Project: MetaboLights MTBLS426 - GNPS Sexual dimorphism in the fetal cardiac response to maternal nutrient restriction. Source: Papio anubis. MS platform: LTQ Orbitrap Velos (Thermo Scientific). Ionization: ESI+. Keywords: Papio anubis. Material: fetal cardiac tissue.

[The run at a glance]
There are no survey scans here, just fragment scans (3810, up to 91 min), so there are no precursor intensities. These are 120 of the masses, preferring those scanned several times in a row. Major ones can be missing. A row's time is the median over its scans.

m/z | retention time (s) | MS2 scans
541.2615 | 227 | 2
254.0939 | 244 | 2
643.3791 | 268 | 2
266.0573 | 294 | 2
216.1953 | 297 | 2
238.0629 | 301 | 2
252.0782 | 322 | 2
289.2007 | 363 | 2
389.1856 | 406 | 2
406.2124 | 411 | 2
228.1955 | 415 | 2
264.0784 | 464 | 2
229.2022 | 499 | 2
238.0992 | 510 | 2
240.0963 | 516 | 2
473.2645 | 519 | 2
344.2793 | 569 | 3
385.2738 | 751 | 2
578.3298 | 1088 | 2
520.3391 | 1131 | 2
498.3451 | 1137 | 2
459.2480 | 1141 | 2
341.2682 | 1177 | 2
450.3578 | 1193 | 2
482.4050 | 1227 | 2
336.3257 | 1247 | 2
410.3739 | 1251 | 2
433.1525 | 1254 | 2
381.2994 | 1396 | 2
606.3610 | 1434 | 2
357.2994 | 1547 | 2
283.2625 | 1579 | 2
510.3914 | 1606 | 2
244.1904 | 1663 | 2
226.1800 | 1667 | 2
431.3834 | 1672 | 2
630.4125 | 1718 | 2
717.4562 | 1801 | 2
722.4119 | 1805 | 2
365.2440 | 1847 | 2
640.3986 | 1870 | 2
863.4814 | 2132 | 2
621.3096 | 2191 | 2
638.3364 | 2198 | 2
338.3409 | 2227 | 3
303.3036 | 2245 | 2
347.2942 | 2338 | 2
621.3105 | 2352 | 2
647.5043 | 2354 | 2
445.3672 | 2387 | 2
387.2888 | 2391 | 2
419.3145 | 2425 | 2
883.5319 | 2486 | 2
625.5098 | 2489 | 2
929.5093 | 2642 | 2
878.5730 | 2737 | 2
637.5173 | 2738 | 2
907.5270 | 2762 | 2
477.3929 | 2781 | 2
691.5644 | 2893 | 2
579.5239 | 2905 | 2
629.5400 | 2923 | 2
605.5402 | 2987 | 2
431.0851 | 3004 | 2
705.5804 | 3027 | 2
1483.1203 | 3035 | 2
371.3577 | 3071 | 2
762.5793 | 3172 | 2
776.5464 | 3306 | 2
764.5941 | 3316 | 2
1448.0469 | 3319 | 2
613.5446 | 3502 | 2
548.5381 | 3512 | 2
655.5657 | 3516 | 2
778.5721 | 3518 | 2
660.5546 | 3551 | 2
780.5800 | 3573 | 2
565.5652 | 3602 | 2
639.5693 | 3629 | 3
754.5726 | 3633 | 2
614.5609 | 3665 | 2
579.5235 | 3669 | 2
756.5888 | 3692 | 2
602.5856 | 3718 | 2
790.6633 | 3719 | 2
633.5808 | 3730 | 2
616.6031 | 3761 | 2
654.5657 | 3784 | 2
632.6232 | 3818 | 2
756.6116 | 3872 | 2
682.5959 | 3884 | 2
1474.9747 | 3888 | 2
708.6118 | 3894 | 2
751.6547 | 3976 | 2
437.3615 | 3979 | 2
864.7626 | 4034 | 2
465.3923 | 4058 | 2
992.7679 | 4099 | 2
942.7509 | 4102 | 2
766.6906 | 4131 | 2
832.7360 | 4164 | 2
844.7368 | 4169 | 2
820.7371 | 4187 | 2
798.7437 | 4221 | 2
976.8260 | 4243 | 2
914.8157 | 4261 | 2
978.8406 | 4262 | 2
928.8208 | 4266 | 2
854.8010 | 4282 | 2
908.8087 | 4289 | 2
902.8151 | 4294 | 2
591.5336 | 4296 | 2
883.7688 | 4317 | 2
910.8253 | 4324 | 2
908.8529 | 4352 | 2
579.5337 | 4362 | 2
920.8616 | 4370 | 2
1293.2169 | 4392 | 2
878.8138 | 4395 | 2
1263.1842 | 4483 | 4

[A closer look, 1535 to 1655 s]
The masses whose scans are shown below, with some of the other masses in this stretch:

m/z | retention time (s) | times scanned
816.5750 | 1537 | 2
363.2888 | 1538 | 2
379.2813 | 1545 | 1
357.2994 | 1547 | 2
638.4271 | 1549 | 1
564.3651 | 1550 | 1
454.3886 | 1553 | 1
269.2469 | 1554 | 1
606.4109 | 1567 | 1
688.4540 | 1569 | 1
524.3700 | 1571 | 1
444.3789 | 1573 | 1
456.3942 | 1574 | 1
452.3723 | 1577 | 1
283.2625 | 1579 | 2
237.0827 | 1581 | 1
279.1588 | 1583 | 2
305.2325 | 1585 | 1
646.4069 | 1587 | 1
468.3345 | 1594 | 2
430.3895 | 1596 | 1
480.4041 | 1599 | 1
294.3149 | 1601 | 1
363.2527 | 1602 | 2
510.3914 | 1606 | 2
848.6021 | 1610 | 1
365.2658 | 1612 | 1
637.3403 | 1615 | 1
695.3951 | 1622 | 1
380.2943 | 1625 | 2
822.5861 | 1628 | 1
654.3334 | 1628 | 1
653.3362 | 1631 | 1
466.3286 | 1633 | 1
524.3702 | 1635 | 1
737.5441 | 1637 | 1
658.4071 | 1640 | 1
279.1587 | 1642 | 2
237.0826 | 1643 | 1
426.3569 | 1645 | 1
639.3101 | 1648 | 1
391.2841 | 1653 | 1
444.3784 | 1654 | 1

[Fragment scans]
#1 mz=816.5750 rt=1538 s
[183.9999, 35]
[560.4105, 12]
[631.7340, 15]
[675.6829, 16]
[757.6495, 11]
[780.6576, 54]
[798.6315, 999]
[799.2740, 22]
Ion formula C44H83NO10P+; adduct and structure open. A better scan would help confirm this.

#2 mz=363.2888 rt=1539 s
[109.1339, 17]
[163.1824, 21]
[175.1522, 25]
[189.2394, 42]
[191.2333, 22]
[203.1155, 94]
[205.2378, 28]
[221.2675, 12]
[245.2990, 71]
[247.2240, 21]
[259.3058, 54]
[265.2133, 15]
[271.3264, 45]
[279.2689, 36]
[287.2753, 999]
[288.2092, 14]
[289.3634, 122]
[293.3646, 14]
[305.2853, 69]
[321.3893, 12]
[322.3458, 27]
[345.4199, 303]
Ion formula C23H39O3+; adduct and structure open. A better scan would help confirm this.

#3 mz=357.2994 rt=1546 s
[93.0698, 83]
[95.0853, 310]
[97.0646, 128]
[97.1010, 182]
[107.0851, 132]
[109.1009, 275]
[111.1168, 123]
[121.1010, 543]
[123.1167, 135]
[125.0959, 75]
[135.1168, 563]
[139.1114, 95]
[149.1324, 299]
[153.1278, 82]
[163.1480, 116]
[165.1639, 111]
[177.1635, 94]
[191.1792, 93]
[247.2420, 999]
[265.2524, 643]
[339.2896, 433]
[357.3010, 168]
MG 18:1, C21H40O4, [M+H]+ (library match). Class: monoacylglycerol.
Assigned peaks: 357.3010 C21H41O4+ precursor; 339.2896 C21H39O3+ (loss of H2O); 265.2524 C18H33O+ (loss of C3H8O3); 247.2420 C18H31+; 191.1792 C14H23+; 177.1635 C13H21+; 165.1639 C12H21+ (loss of C9H20O4); 163.1480 C12H19+; 153.1278 C10H17O+; 149.1324 C11H17+; 139.1114 C9H15O+; 135.1168 C10H15+; 125.0959 C8H13O+; 123.1167 C9H15+; 121.1010 C9H13+; 111.1168 C8H15+; 109.1009 C8H13+; 107.0851 C8H11+; 97.1010 C7H13+; 97.0646 C6H9O+; 95.0853 C7H11+; 93.0698 C7H9+

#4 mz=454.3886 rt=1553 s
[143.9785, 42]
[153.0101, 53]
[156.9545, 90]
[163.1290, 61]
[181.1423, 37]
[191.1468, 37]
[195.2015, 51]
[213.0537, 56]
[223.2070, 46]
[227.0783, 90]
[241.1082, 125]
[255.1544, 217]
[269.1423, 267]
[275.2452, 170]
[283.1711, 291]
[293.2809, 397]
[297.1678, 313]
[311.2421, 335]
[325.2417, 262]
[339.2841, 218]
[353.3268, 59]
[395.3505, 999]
Best ion formula, uncertain: C27H52NO4+. A better scan would help confirm this. Much of the strong signal is not assigned to this ion.

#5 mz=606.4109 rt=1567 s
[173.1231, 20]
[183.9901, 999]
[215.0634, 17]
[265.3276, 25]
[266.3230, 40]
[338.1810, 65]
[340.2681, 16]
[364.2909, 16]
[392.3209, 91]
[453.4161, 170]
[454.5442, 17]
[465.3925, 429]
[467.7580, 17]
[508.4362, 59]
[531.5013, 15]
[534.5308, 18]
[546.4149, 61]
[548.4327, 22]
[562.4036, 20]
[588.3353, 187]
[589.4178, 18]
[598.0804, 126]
PE 26:1, C31H60NO8P, [M+H]+; phosphatidylethanolamine by its class-specific fragments.
Assigned peaks: 508.4362 C31H58NO4+ (loss of H3PO4); 465.3925 C29H53O4+ (loss of C2H8NO4P)

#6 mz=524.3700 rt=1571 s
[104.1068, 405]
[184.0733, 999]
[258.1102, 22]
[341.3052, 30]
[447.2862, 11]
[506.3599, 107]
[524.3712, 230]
[M+H]+ of LPC 18:0, C26H54NO7P (rule-based lipid annotation).
Assigned peaks: 524.3712 C26H55NO7P+ precursor; 506.3599 C26H53NO6P+ (loss of H2O); 184.0733 C5H15NO4P+; 104.1068 C5H14NO+

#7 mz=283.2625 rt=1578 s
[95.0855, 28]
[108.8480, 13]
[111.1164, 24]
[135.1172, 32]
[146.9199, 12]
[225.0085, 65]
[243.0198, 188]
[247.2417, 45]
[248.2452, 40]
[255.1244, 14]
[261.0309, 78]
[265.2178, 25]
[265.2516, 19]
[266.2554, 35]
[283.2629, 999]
Best ion formula, uncertain: C18H35O2+. A better scan would help confirm this.

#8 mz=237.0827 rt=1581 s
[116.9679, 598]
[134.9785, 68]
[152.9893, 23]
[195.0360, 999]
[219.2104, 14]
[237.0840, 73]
Likely inorganic or metal-containing ion. (p = 0.93)

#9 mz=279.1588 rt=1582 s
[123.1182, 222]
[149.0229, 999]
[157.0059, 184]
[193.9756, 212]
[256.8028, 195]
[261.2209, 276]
Ion formula C16H23O4+; adduct and structure open. A better scan would help confirm this.

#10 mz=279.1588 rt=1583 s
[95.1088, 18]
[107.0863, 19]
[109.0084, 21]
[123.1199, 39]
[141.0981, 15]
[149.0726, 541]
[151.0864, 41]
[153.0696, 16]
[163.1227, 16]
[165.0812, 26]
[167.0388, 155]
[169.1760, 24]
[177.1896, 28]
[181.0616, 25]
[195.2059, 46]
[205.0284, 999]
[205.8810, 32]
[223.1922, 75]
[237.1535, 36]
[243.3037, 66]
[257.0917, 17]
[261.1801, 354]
Ion formula C16H23O4+; adduct and structure open. A better scan would help confirm this. Much of the strong signal is not assigned to this ion.

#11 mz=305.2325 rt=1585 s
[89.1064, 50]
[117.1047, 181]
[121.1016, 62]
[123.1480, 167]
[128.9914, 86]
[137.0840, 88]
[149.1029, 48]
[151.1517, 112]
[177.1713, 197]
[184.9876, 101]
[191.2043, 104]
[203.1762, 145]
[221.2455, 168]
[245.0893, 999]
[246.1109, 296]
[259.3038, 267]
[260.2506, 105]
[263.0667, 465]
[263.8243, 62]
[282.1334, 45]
Small ions: 89.1064 C4H13N2+. Formula: undetermined. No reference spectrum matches.

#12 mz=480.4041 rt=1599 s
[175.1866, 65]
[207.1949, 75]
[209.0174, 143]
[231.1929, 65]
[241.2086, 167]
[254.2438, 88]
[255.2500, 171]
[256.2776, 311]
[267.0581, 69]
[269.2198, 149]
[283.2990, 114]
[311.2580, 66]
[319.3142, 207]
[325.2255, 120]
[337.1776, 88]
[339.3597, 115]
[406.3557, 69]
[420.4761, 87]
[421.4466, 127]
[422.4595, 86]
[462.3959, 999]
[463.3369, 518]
Best ion formula, uncertain: C29H54NO4+.

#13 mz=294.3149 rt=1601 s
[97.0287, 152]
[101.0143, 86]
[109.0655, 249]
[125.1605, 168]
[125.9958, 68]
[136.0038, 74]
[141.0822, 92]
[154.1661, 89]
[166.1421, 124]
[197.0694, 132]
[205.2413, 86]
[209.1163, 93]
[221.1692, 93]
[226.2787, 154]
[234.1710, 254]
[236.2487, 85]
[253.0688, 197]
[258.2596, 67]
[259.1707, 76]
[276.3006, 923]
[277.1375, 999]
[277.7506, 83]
Formula: undetermined. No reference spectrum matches.

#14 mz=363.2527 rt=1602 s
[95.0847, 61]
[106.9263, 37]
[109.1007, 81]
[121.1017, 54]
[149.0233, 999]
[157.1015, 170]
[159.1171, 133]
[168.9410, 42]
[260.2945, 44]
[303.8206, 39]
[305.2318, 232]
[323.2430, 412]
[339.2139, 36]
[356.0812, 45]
Best ion formula, uncertain: C22H35O4+. (p = 0.76). Class: Benzene and substituted derivatives.
Assigned peaks: 159.1171 C12H15+; 157.1015 C12H13+; 149.0233 C8H5O3+; 121.1017 C9H13+; 109.1007 C8H13+; 95.0847 C7H11+

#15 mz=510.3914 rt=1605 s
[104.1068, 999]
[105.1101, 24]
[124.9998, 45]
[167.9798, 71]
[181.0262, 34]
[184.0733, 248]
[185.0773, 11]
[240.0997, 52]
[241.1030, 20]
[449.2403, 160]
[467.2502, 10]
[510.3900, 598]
[M+H]+ of LPC O-18:0, C26H56NO6P; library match, given at the level the spectrum supports. Branching and the place of the chain on the backbone are not determined. Class: ether lysophosphatidylcholine.
Assigned peaks: 510.3900 C26H57NO6P+ precursor; 240.0997 C8H19NO5P+; 184.0733 C5H15NO4P+; 181.0262 C5H10O5P+; 124.9998 C2H6O4P+; 104.1068 C5H14NO+

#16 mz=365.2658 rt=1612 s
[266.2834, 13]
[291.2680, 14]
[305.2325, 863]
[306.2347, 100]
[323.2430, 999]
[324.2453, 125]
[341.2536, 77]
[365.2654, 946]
Formula: undetermined. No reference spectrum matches.

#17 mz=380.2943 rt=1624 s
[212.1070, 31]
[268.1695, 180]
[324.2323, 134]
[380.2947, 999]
C26H38NO+; most likely C26H37NO as [M+H]+. No structure assigned. (p = 0.92).
Ranked candidates for C26H37NO [M+H]+: 2-phenyl-N-(2,4,6-tritert-butylphenyl)acetamide, CC(C)(C)c1cc(C(C)(C)C)c(NC(=O)Cc2ccccc2)c(C(C)(C)C)c1, p=22%; Cc1ccc(C(=O)Nc2c(C(C)(C)C)cc(C(C)(C)C)cc2C(C)(C)C)cc1 (in silico), p=4%; other, p=74%
Assigned peaks: 380.2947 C26H38NO+ precursor; 324.2323 C22H30NO+ (loss of C4H8); 268.1695 C18H22NO+ (loss of C8H16); 212.1070 C14H14NO+ (loss of C12H24)

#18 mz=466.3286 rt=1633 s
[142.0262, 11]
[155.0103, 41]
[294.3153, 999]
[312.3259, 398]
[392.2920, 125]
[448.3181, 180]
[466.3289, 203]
C23H49NO6P+; most likely C23H48NO6P as [M+H]+. No structure assigned. (p = 0.98). Class: Glycerophospholipids.
Assigned peaks: 466.3289 C23H49NO6P+ precursor; 448.3181 C23H47NO5P+ (loss of H2O); 392.2920 C20H43NO4P+ (loss of C3H6O2); 312.3259 C20H42NO+ (loss of C3H7O5P); 294.3153 C20H40N+ (loss of C3H9O6P); 155.0103 C3H8O5P+

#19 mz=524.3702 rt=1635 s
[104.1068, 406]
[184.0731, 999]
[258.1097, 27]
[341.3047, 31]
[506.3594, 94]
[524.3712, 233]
LPC 18:0, C26H54NO7P, [M+H]+; lysophosphatidylcholine by its class-specific fragments. Branching and the place of the chain on the backbone are not determined.
Assigned peaks: 524.3712 C26H55NO7P+ precursor; 506.3594 C26H53NO6P+ (loss of H2O); 184.0731 C5H15NO4P+; 104.1068 C5H14NO+

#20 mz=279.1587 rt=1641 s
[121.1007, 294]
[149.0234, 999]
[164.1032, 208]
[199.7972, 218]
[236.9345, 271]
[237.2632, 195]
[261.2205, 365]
C16H23O4+; most likely C16H22O4 as [M+H]+. No structure assigned. (p = 0.95). Class: Benzene and substituted derivatives.
Assigned peaks: 149.0234 C8H5O3+ (loss of C8H18O); 121.1007 C9H13+ (loss of C7H10O4)

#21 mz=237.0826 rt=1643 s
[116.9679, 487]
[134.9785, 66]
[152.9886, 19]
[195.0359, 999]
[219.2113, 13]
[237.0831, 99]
Likely inorganic or metal-containing ion. (p = 0.93)

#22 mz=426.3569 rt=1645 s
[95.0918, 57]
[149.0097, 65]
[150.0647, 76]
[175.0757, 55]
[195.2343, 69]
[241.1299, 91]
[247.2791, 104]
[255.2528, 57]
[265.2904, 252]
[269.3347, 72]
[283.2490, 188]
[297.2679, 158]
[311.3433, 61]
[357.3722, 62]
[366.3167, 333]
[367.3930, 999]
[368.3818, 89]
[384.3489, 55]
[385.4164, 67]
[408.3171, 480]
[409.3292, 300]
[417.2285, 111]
Best ion formula, uncertain: C25H48NO4+. Much of the strong signal is not assigned to this ion.

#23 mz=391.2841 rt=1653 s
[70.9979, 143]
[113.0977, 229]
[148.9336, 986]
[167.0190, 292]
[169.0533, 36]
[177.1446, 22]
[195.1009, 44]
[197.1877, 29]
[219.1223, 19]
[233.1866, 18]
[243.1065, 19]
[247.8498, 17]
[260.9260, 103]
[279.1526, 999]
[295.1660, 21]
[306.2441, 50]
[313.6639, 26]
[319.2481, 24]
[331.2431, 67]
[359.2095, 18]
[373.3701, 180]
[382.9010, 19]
Best ion formula, uncertain: C24H39O4+. Much of the strong signal is not assigned to this ion.

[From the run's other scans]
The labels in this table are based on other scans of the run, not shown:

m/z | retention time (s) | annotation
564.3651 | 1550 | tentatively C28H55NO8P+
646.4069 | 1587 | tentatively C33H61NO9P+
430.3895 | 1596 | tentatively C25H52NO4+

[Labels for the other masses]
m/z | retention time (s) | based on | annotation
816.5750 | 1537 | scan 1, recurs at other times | probably C44H83NO10P+ (perhaps background, or a peak's tail)
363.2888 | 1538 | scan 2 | probably C23H39O3+
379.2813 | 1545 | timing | probably [M+Na]+ of the molecule that gives 357.2994 (putatively MG 18:1)
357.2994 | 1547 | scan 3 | putatively MG 18:1, C21H40O4 [M+H]+
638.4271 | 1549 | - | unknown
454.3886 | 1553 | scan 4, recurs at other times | tentatively C27H52NO4+ (the spectrum may be mixed) (perhaps background, or a peak's tail)
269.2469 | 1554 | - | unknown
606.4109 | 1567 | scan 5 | PE 26:1, C31H60NO8P [M+H]+
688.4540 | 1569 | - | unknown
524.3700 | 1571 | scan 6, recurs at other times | LPC 18:0, C26H54NO7P [M+H]+ (perhaps background, or a peak's tail)
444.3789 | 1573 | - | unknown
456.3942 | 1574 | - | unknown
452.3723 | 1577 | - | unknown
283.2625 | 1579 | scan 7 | tentatively C18H35O2+
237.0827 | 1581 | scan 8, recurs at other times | probably an inorganic or metal-containing ion (perhaps background, or a peak's tail)
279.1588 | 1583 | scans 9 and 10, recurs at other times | probably C16H23O4+ (perhaps background, or a peak's tail)
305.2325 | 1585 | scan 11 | unknown
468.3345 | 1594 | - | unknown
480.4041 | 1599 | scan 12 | tentatively C29H54NO4+
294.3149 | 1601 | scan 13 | unknown
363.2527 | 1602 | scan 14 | tentatively C22H35O4+
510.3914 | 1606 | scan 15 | putatively LPC O-18:0, C26H56NO6P [M+H]+
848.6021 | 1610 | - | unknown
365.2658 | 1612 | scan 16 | unknown
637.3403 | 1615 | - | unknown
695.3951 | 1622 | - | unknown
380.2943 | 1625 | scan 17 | probably C26H37NO [M+H]+
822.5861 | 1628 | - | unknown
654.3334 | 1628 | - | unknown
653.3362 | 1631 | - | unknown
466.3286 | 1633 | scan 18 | probably C23H48NO6P [M+H]+
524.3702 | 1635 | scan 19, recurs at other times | LPC 18:0, C26H54NO7P [M+H]+ (perhaps background, or a peak's tail)
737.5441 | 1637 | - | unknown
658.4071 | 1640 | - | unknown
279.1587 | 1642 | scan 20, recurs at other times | probably C16H22O4 [M+H]+ (perhaps background, or a peak's tail)
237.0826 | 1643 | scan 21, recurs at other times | probably an inorganic or metal-containing ion (perhaps background, or a peak's tail)
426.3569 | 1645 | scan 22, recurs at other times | tentatively C25H48NO4+ (the spectrum may be mixed) (perhaps background, or a peak's tail)
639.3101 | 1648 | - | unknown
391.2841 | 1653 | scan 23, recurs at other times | tentatively C24H39O4+ (the spectrum may be mixed) (perhaps background, or a peak's tail)
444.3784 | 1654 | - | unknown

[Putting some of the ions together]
- At 1547 s, 2 masses probably come from one molecule, putatively MG 18:1 (C21H40O4): 357.2994 [M+H]+ and 379.2813 [M+Na]+.